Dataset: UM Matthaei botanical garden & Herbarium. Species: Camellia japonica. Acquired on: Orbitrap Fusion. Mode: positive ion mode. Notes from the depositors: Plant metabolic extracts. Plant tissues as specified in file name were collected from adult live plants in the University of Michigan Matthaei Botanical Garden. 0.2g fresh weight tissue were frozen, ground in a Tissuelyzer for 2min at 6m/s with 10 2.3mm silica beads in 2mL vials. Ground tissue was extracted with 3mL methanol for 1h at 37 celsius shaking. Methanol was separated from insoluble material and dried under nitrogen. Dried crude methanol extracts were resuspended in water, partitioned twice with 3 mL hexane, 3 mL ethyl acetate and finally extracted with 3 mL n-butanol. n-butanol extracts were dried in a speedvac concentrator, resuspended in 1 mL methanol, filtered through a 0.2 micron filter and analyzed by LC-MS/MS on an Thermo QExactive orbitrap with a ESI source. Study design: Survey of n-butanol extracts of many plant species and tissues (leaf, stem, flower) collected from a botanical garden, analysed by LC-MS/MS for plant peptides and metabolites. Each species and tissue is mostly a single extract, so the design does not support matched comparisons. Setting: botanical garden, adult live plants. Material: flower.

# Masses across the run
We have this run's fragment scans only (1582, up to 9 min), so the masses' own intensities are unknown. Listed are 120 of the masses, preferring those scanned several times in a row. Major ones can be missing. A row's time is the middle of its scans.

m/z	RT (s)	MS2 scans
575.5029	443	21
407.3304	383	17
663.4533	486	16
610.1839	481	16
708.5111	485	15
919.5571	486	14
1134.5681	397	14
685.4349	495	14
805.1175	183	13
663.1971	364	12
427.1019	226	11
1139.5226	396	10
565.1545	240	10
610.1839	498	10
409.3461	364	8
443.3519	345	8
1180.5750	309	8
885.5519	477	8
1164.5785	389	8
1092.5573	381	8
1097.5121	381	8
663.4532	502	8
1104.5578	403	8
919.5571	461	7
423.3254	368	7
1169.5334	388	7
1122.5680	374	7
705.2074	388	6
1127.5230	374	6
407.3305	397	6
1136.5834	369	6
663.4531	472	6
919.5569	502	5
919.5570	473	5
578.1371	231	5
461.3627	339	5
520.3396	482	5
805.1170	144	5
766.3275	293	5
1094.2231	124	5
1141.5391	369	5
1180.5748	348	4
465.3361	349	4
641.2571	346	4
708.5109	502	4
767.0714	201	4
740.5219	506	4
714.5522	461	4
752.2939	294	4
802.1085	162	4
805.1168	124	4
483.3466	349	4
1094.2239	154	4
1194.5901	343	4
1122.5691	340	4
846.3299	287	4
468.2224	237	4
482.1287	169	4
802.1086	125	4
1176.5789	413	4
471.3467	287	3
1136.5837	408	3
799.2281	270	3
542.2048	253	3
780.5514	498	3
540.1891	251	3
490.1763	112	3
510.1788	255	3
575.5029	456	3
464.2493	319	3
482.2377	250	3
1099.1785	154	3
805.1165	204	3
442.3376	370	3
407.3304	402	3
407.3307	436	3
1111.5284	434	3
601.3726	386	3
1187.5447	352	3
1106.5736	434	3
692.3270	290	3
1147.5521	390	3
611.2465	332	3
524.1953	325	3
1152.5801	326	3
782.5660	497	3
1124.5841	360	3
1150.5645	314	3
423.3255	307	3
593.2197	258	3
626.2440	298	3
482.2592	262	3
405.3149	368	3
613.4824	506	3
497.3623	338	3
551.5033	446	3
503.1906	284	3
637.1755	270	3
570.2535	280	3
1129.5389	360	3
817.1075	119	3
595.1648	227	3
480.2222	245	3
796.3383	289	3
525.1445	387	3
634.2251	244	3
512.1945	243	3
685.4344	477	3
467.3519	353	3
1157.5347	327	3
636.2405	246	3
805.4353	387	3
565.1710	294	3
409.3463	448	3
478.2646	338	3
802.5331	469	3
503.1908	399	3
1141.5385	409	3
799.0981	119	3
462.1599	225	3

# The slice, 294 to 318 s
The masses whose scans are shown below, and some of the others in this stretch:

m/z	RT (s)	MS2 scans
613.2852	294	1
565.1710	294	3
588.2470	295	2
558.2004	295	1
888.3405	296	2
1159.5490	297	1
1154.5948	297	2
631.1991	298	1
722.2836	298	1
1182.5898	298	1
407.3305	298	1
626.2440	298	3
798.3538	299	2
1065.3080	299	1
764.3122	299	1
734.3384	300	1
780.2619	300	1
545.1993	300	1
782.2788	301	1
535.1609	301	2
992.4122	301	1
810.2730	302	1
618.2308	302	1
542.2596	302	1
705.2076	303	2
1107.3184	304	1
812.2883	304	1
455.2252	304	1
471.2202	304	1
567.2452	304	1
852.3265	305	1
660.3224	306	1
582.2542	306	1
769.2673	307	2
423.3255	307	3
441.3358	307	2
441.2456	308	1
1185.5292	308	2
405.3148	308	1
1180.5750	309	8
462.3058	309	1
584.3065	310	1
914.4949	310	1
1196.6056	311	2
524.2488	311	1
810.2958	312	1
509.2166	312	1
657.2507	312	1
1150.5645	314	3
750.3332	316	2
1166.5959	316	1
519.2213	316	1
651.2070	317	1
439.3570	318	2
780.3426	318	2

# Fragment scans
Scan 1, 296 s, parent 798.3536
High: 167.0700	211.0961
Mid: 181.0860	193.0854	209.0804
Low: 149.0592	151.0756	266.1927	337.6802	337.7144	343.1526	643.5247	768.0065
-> Likely formula C38H52O17 ([M+NH4]+, ion C38H56NO17+). Estimated probability 0.84. Likely class: Lignan glycosides.
Peaks: m/z 211.0961 C11H15O4+; m/z 209.0804 C11H13O4+; m/z 193.0854 C11H13O3+; m/z 181.0860 C10H13O3+; m/z 167.0700 C9H11O3+

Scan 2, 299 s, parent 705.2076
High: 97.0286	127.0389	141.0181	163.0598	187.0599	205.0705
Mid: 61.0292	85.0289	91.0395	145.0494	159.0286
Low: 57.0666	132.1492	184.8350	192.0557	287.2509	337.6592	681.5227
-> The ion is C26H41O22+. Estimated probability 0.96.
Peaks: m/z 205.0705 C8H13O6+; m/z 187.0599 C8H11O5+; m/z 163.0598 C6H11O5+; m/z 159.0286 C6H7O5+; m/z 145.0494 C6H9O4+; m/z 141.0181 C6H5O4+; m/z 127.0389 C6H7O3+; m/z 97.0286 C5H5O2+; m/z 91.0395 C3H7O3+; m/z 85.0289 C4H5O2+; m/z 61.0292 C2H5O2+

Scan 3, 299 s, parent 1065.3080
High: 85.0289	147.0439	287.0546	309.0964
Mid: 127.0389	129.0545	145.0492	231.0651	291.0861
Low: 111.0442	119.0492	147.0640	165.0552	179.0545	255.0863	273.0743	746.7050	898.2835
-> Tentatively CC1OC(OCC2OC(Oc3c(-c4ccc(O)cc4)oc4cc(OC5OC(CO)C(O)C(OC(=O)C=Cc6ccc(O)cc6)C5O)cc(O)c4c3=O)C(O)C(O)C2OC2OC(CO)C(O)C(O)C2O)C(O)C(O)C1O or a related isomer (C48H56O27, [M+H]+). Estimated probability 0.51. Likely class: Flavonoids.
Peaks: m/z 309.0964 C15H17O7+; m/z 291.0861 C15H15O6+; m/z 287.0546 C15H11O6+; m/z 231.0651 C13H11O4+; m/z 147.0439 C9H7O2+; m/z 145.0492 C6H9O4+; m/z 129.0545 C6H9O3+; m/z 127.0389 C6H7O3+; m/z 85.0289 C4H5O2+

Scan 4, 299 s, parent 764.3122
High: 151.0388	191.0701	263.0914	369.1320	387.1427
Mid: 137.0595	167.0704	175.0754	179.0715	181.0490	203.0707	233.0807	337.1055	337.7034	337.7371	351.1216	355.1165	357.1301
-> Tentatively COc1cc(C2OC(c3cc(OC)c(OC(CO)C(O)c4ccc(OC5OC(CO)C(O)C(O)C5O)c(OC)c4)c(OC)c3)C3COCC23)ccc1O or a related isomer (C37H46O16, [M+NH4]+). Estimated probability 0.52.
Peaks: m/z 387.1427 C21H23O7+; m/z 263.0914 C14H15O5+; m/z 233.0807 C13H13O4+; m/z 203.0707 C12H11O3+; m/z 191.0701 C11H11O3+; m/z 181.0490 C9H9O4+; m/z 175.0754 C11H11O2+; m/z 167.0704 C9H11O3+; m/z 151.0388 C8H7O3+; m/z 137.0595 C8H9O2+

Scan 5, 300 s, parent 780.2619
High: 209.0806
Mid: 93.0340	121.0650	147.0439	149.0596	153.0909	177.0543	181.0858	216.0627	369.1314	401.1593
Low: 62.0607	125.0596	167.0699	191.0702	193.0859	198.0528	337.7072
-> Tentative composition C33H47O21+. What was isolated is the M+1 isotope of that ion. Estimated probability 0.64.

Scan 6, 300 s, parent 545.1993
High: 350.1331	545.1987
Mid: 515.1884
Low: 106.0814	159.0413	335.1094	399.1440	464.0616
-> Tentative composition C26H34NaO11+. Estimated probability 0.68.
Peaks: m/z 545.1987 C26H34NaO11+ (precursor); m/z 515.1884 C25H32NaO10+ loss of CH2O; m/z 350.1331 C16H23NaO7+•; m/z 335.1094 C15H20NaO7+; m/z 159.0413 C8H8NaO2+

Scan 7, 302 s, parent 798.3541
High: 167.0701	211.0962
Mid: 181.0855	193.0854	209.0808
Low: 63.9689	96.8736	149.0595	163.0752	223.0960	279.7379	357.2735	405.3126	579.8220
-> Likely formula C38H52O17 ([M+NH4]+, ion C38H56NO17+). Estimated probability 0.83.
Peaks: m/z 211.0962 C11H15O4+; m/z 209.0808 C11H13O4+; m/z 193.0854 C11H13O3+; m/z 181.0855 C10H13O3+; m/z 167.0701 C9H11O3+

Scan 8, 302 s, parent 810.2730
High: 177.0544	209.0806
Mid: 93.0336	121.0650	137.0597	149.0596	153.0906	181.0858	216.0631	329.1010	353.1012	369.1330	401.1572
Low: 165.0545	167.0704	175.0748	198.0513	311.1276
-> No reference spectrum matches. No confident formula. Low-mass fragments fit 121.0650 C8H9O+, 93.0336 C6H5O+.

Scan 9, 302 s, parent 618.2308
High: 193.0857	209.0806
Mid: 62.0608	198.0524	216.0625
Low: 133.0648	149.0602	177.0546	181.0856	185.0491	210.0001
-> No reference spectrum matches. Ranked ion formulas (unconfirmed): C32H37NNaO10+ 0.21.

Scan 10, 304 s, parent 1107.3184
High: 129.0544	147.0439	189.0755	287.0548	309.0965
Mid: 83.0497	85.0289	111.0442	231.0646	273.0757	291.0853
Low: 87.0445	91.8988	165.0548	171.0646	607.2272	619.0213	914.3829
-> Likely formula C50H58O28 ([M+H]+, ion C50H59O28+). Estimated probability 0.94. Likely class: Flavonoids.
Peaks: m/z 309.0965 C15H17O7+; m/z 287.0548 C15H11O6+; m/z 273.0757 C15H13O5+; m/z 231.0646 C13H11O4+; m/z 189.0755 C8H13O5+; m/z 165.0548 C9H9O3+; m/z 147.0439 C9H7O2+; m/z 129.0544 C6H9O3+; m/z 111.0442 C6H7O2+; m/z 87.0445 C4H7O2+; m/z 85.0289 C4H5O2+; m/z 83.0497 C5H7O+

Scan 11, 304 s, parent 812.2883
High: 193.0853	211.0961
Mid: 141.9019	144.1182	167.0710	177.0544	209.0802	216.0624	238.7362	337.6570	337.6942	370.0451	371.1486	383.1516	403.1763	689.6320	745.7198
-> Tentative composition C42H47NNaO14+. Another ion of the same compound would help confirm this. Estimated probability 0.59.
Peaks: m/z 403.1763 C22H27O7+; m/z 371.1486 C21H23O6+; m/z 216.0624 C10H11NNaO3+; m/z 211.0961 C11H15O4+; m/z 209.0802 C11H13O4+; m/z 193.0853 C11H13O3+; m/z 177.0544 C10H9O3+; m/z 167.0710 C9H11O3+

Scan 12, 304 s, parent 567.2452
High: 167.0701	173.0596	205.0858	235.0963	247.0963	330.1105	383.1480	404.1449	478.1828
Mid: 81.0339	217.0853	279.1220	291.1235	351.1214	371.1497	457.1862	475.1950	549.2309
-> Likely formula C28H38O12 ([M+H]+, ion C28H39O12+). Estimated probability 0.94. Likely class: Furanoid lignans.
Possible structures for C28H38O12 [M+H]+ (probability): COc1cc(C2OCC3C(c4cc(OC)c(OC(CO)CO)c(OC)c4)OCC23)cc(OC)c1OC(CO)CO (in silico) 0.12; not listed 0.88
Peaks: m/z 478.1828 C24H30O10+•; m/z 475.1950 C25H31O9+ loss of C3H8O3; m/z 457.1862 C25H29O8+; m/z 371.1497 C21H23O6+; m/z 330.1105 C18H18O6+•; m/z 291.1235 C16H19O5+; m/z 279.1220 C15H19O5+; m/z 247.0963 C14H15O4+; m/z 235.0963 C13H15O4+; m/z 217.0853 C13H13O3+; m/z 205.0858 C12H13O3+; m/z 173.0596 C11H9O2+; m/z 167.0701 C9H11O3+; m/z 81.0339 C5H5O+

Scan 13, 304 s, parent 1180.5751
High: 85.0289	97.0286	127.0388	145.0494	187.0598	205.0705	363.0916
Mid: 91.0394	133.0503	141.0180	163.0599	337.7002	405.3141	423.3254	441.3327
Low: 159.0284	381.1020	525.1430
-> Likely formula C55H86O26 ([M+NH4]+, ion C55H90NO26+). Estimated probability 0.88.
Peaks: m/z 423.3254 C29H43O2+; m/z 405.3141 C29H41O+; m/z 381.1020 C14H21O12+; m/z 363.0916 C14H19O11+; m/z 205.0705 C8H13O6+; m/z 187.0598 C8H11O5+; m/z 163.0599 C6H11O5+; m/z 159.0284 C6H7O5+; m/z 145.0494 C6H9O4+; m/z 141.0180 C6H5O4+; m/z 133.0503 C5H9O4+; m/z 127.0388 C6H7O3+; m/z 97.0286 C5H5O2+; m/z 91.0394 C3H7O3+; m/z 85.0289 C4H5O2+

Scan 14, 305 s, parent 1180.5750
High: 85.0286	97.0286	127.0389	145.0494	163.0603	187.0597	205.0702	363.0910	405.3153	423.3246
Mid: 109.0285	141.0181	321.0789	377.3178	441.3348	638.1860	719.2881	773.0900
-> Likely formula C55H86O26 ([M+NH4]+, ion C55H90NO26+). Estimated probability 0.89.
Peaks: m/z 423.3246 C29H43O2+; m/z 405.3153 C29H41O+; m/z 205.0702 C8H13O6+; m/z 187.0597 C8H11O5+; m/z 163.0603 C6H11O5+; m/z 145.0494 C6H9O4+; m/z 141.0181 C6H5O4+; m/z 127.0389 C6H7O3+; m/z 109.0285 C6H5O2+; m/z 97.0286 C5H5O2+; m/z 85.0286 C4H5O2+

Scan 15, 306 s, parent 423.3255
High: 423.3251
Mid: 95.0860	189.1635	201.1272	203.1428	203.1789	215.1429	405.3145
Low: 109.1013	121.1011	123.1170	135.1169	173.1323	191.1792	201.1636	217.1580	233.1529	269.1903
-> The ion is C29H43O2+. Estimated probability 1.00.
Peaks: m/z 423.3251 C29H43O2+ (precursor); m/z 405.3145 C29H41O+ loss of H2O; m/z 269.1903 C19H25O+; m/z 233.1529 C15H21O2+; m/z 217.1580 C15H21O+; m/z 215.1429 C15H19O+; m/z 203.1789 C15H23+; m/z 203.1428 C14H19O+; m/z 201.1636 C15H21+; m/z 201.1272 C14H17O+; m/z 191.1792 C14H23+; m/z 189.1635 C14H21+; m/z 173.1323 C13H17+; m/z 135.1169 C10H15+; m/z 123.1170 C9H15+; m/z 121.1011 C9H13+; m/z 109.1013 C8H13+; m/z 95.0860 C7H11+

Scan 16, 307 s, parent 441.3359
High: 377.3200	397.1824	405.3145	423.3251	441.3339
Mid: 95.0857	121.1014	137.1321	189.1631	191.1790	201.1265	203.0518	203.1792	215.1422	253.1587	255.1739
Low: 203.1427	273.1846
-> The ion is C29H45O3+. Estimated probability 0.99.
Peaks: m/z 441.3339 C29H45O3+ (precursor); m/z 423.3251 C29H43O2+ loss of H2O; m/z 405.3145 C29H41O+ loss of 2 H2O; m/z 377.3200 C28H41+ loss of CH2O2 + H2O; m/z 273.1846 C18H25O2+; m/z 255.1739 C18H23O+; m/z 253.1587 C18H21O+; m/z 215.1422 C15H19O+; m/z 203.1792 C15H23+; m/z 203.1427 C14H19O+; m/z 201.1265 C14H17O+; m/z 191.1790 C14H23+; m/z 189.1631 C14H21+; m/z 137.1321 C10H17+; m/z 121.1014 C9H13+; m/z 95.0857 C7H11+

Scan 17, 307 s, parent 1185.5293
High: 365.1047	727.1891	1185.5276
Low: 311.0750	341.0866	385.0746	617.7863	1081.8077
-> Appears at about the same time as scan 13, and together they fit one molecule, C55H86O26, as [M+NH4]+ there and [M+Na]+ here. That would make the ion C55H86NaO26+.
Peaks: m/z 1185.5276 C55H86NaO26+ (precursor); m/z 727.1891 C26H40NaO22+; m/z 365.1047 C12H22NaO11+

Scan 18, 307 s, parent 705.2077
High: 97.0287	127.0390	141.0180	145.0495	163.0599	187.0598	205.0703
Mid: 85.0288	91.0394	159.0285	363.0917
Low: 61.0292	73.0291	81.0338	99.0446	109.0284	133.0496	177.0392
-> The ion is C26H41O22+. Estimated probability 0.96.
Peaks: m/z 363.0917 C14H19O11+; m/z 205.0703 C8H13O6+; m/z 187.0598 C8H11O5+; m/z 163.0599 C6H11O5+; m/z 159.0285 C6H7O5+; m/z 145.0495 C6H9O4+; m/z 141.0180 C6H5O4+; m/z 127.0390 C6H7O3+; m/z 97.0287 C5H5O2+; m/z 91.0394 C3H7O3+; m/z 85.0288 C4H5O2+; m/z 81.0338 C5H5O+

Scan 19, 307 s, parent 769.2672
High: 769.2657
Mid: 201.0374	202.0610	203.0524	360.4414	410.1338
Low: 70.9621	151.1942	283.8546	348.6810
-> Likely formula C37H46O16 ([M+Na]+, ion C37H46NaO16+). Estimated probability 0.88. Likely class: Lignan glycosides. A better scan would help confirm this.
Peaks: m/z 769.2657 C37H46NaO16+ (precursor); m/z 410.1338 C21H23NaO7+•; m/z 203.0524 C6H12NaO6+; m/z 202.0610 C10H11NaO3+•; m/z 201.0374 C6H10NaO6+

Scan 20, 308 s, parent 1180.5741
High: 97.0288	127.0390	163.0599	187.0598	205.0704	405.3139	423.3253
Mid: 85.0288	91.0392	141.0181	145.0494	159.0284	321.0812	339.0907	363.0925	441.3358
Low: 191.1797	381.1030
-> Likely formula C55H86O26 ([M+NH4]+, ion C55H90NO26+). Estimated probability 0.89.
Peaks: m/z 441.3358 C29H45O3+; m/z 423.3253 C29H43O2+; m/z 405.3139 C29H41O+; m/z 363.0925 C14H19O11+; m/z 321.0812 C12H17O10+; m/z 205.0704 C8H13O6+; m/z 187.0598 C8H11O5+; m/z 163.0599 C6H11O5+; m/z 159.0284 C6H7O5+; m/z 145.0494 C6H9O4+; m/z 141.0181 C6H5O4+; m/z 127.0390 C6H7O3+; m/z 97.0288 C5H5O2+; m/z 91.0392 C3H7O3+; m/z 85.0288 C4H5O2+

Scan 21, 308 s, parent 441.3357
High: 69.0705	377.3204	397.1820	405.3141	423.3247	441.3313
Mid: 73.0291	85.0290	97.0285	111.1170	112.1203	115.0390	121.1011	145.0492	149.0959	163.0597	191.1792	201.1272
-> The ion is C29H45O3+. Estimated probability 0.97.
Peaks: m/z 441.3313 C29H45O3+ (precursor); m/z 423.3247 C29H43O2+ loss of H2O; m/z 405.3141 C29H41O+ loss of 2 H2O; m/z 377.3204 C28H41+ loss of CH2O2 + H2O; m/z 201.1272 C14H17O+; m/z 191.1792 C14H23+; m/z 149.0959 C10H13O+; m/z 121.1011 C9H13+; m/z 115.0390 C5H7O3+; m/z 111.1170 C8H15+; m/z 97.0285 C5H5O2+; m/z 85.0290 C4H5O2+; m/z 73.0291 C3H5O2+; m/z 69.0705 C5H9+

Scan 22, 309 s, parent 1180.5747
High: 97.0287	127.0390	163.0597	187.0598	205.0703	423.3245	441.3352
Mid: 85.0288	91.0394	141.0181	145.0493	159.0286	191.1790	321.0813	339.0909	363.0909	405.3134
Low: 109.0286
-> Likely formula C55H86O26 ([M+NH4]+, ion C55H90NO26+). Estimated probability 0.89.
Peaks: m/z 441.3352 C29H45O3+; m/z 423.3245 C29H43O2+; m/z 321.0813 C12H17O10+; m/z 205.0703 C8H13O6+; m/z 191.1790 C14H23+; m/z 187.0598 C8H11O5+; m/z 163.0597 C6H11O5+; m/z 159.0286 C6H7O5+; m/z 145.0493 C6H9O4+; m/z 141.0181 C6H5O4+; m/z 127.0390 C6H7O3+; m/z 109.0286 C6H5O2+; m/z 97.0287 C5H5O2+; m/z 91.0394 C3H7O3+; m/z 85.0288 C4H5O2+

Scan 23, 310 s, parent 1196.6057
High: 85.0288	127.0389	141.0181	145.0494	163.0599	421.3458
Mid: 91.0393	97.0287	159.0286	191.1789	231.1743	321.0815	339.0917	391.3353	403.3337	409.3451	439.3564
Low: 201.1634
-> Likely formula C56H90O26 ([M+NH4]+, ion C56H94NO26+). Estimated probability 0.97. Likely class: Prenol lipids.
Peaks: m/z 439.3564 C30H47O2+; m/z 421.3458 C30H45O+; m/z 391.3353 C29H43+; m/z 339.0917 C12H19O11+; m/z 321.0815 C12H17O10+; m/z 231.1743 C16H23O+; m/z 201.1634 C15H21+; m/z 191.1789 C14H23+; m/z 163.0599 C6H11O5+; m/z 159.0286 C6H7O5+; m/z 145.0494 C6H9O4+; m/z 141.0181 C6H5O4+; m/z 127.0389 C6H7O3+; m/z 97.0287 C5H5O2+; m/z 91.0393 C3H7O3+; m/z 85.0288 C4H5O2+

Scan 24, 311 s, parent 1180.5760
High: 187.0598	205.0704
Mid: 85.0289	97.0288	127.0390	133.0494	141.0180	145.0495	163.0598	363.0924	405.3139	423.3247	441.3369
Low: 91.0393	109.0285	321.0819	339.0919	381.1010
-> Likely formula C55H86O26 ([M+NH4]+, ion C55H90NO26+). Estimated probability 0.89.
Peaks: m/z 441.3369 C29H45O3+; m/z 423.3247 C29H43O2+; m/z 405.3139 C29H41O+; m/z 363.0924 C14H19O11+; m/z 205.0704 C8H13O6+; m/z 187.0598 C8H11O5+; m/z 163.0598 C6H11O5+; m/z 145.0495 C6H9O4+; m/z 141.0180 C6H5O4+; m/z 133.0494 C5H9O4+; m/z 127.0390 C6H7O3+; m/z 97.0288 C5H5O2+; m/z 91.0393 C3H7O3+; m/z 85.0289 C4H5O2+

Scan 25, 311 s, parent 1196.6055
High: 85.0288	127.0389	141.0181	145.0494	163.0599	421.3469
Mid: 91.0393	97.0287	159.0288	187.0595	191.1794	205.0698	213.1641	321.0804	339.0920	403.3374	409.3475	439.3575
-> Likely formula C56H90O26 ([M+NH4]+, ion C56H94NO26+). Estimated probability 0.98.
Peaks: m/z 439.3575 C30H47O2+; m/z 421.3469 C30H45O+; m/z 409.3475 C29H45O+; m/z 403.3374 C30H43+; m/z 339.0920 C12H19O11+; m/z 213.1641 C16H21+; m/z 191.1794 C14H23+; m/z 187.0595 C8H11O5+; m/z 163.0599 C6H11O5+; m/z 159.0288 C6H7O5+; m/z 145.0494 C6H9O4+; m/z 141.0181 C6H5O4+; m/z 127.0389 C6H7O3+; m/z 97.0287 C5H5O2+; m/z 91.0393 C3H7O3+; m/z 85.0288 C4H5O2+

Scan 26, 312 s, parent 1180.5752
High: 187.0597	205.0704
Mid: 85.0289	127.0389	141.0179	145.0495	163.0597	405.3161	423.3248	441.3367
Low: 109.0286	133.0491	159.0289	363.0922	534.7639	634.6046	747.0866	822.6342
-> Likely formula C55H86O26 ([M+NH4]+, ion C55H90NO26+). Estimated probability 0.88.
Peaks: m/z 441.3367 C29H45O3+; m/z 423.3248 C29H43O2+; m/z 405.3161 C29H41O+; m/z 205.0704 C8H13O6+; m/z 187.0597 C8H11O5+; m/z 163.0597 C6H11O5+; m/z 145.0495 C6H9O4+; m/z 141.0179 C6H5O4+; m/z 133.0491 C5H9O4+; m/z 127.0389 C6H7O3+; m/z 85.0289 C4H5O2+

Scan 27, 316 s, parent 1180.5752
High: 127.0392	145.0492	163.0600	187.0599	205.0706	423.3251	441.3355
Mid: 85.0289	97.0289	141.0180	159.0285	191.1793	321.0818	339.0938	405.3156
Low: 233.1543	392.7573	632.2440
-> Likely formula C55H86O26 ([M+NH4]+, ion C55H90NO26+). Estimated probability 0.88.
Peaks: m/z 441.3355 C29H45O3+; m/z 423.3251 C29H43O2+; m/z 405.3156 C29H41O+; m/z 321.0818 C12H17O10+; m/z 233.1543 C15H21O2+; m/z 205.0706 C8H13O6+; m/z 191.1793 C14H23+; m/z 187.0599 C8H11O5+; m/z 163.0600 C6H11O5+; m/z 159.0285 C6H7O5+; m/z 145.0492 C6H9O4+; m/z 141.0180 C6H5O4+; m/z 127.0392 C6H7O3+; m/z 97.0289 C5H5O2+; m/z 85.0289 C4H5O2+

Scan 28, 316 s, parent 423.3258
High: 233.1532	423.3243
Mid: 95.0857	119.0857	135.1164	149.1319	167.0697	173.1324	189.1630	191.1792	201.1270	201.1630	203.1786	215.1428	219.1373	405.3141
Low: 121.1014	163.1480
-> The ion is C29H43O2+. Estimated probability 1.00.
Peaks: m/z 423.3243 C29H43O2+ (precursor); m/z 405.3141 C29H41O+ loss of H2O; m/z 233.1532 C15H21O2+; m/z 219.1373 C14H19O2+; m/z 215.1428 C15H19O+; m/z 203.1786 C15H23+; m/z 201.1630 C15H21+; m/z 201.1270 C14H17O+; m/z 191.1792 C14H23+; m/z 189.1630 C14H21+; m/z 173.1324 C13H17+; m/z 163.1480 C12H19+; m/z 149.1319 C11H17+; m/z 135.1164 C10H15+; m/z 121.1014 C9H13+; m/z 119.0857 C9H11+; m/z 95.0857 C7H11+

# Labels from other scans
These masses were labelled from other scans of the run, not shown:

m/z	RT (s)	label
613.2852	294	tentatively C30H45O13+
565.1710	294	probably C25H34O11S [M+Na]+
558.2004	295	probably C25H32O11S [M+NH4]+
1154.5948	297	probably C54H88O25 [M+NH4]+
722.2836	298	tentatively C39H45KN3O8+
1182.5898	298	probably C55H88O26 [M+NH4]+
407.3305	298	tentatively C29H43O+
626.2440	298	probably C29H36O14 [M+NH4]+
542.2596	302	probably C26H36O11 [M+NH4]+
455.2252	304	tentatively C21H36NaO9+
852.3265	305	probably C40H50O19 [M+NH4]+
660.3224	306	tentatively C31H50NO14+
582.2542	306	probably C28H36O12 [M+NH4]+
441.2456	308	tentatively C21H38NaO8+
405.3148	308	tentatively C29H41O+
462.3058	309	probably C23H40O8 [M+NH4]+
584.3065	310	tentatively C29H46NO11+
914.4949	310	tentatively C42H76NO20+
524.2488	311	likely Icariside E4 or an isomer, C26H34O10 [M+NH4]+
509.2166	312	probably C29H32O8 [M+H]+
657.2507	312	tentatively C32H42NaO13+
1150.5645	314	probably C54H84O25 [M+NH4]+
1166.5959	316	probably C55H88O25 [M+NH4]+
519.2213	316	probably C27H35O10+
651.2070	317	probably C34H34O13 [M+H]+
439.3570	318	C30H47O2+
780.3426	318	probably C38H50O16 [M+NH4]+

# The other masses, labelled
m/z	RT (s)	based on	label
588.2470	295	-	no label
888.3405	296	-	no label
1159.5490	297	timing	probably [M+Na]+ of the molecule that gives 1154.5948 (C54H88O25)
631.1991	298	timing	probably [M+Na]+ of the molecule that gives 626.2440 (C29H36O14)
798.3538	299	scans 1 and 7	probably C38H52O17 [M+NH4]+
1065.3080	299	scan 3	tentatively CC1OC(OCC2OC(Oc3c(-c4ccc(O)cc4)oc4cc(OC5OC(CO)C(O)C(OC(=O)C=Cc6ccc(O)cc6)C5O)cc(O)c4c3=O)C(O)C(O)C2OC2OC(CO)C(O)C(O)C2O)C(O)C(O)C1O or an isomer, C48H56O27 [M+H]+
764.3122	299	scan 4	tentatively COc1cc(C2OC(c3cc(OC)c(OC(CO)C(O)c4ccc(OC5OC(CO)C(O)C(O)C5O)c(OC)c4)c(OC)c3)C3COCC23)ccc1O or an isomer, C37H46O16 [M+NH4]+
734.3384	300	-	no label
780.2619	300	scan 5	perhaps an isotope peak of C33H47O21+
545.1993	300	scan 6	tentatively C26H34NaO11+
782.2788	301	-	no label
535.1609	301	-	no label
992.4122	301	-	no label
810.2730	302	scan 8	no label
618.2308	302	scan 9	no label
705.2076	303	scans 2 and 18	C26H41O22+
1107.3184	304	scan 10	probably C50H58O28 [M+H]+
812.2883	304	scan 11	tentatively C42H47NNaO14+
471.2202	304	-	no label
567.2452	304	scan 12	probably C28H38O12 [M+H]+
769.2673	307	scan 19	probably C37H46O16 [M+Na]+
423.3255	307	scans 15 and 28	C29H43O2+
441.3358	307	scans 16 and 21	C29H45O3+
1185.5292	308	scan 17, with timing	probably [M+Na]+ of the molecule that gives 1180.5750 (C55H86O26)
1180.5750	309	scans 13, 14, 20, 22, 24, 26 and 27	probably C55H86O26 [M+NH4]+
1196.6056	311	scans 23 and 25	probably C56H90O26 [M+NH4]+
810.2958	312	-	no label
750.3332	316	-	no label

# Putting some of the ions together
- At 297 s, 2 masses probably come from one molecule, C54H88O25: 1154.5948 [M+NH4]+ and 1159.5490 [M+Na]+.
- At 298 s, 2 masses probably come from one molecule, C29H36O14: 626.2440 [M+NH4]+ and 631.1991 [M+Na]+.
- At 309 s, 2 masses probably come from one molecule, C55H86O26: 1180.5750 [M+NH4]+ and 1185.5292 [M+Na]+.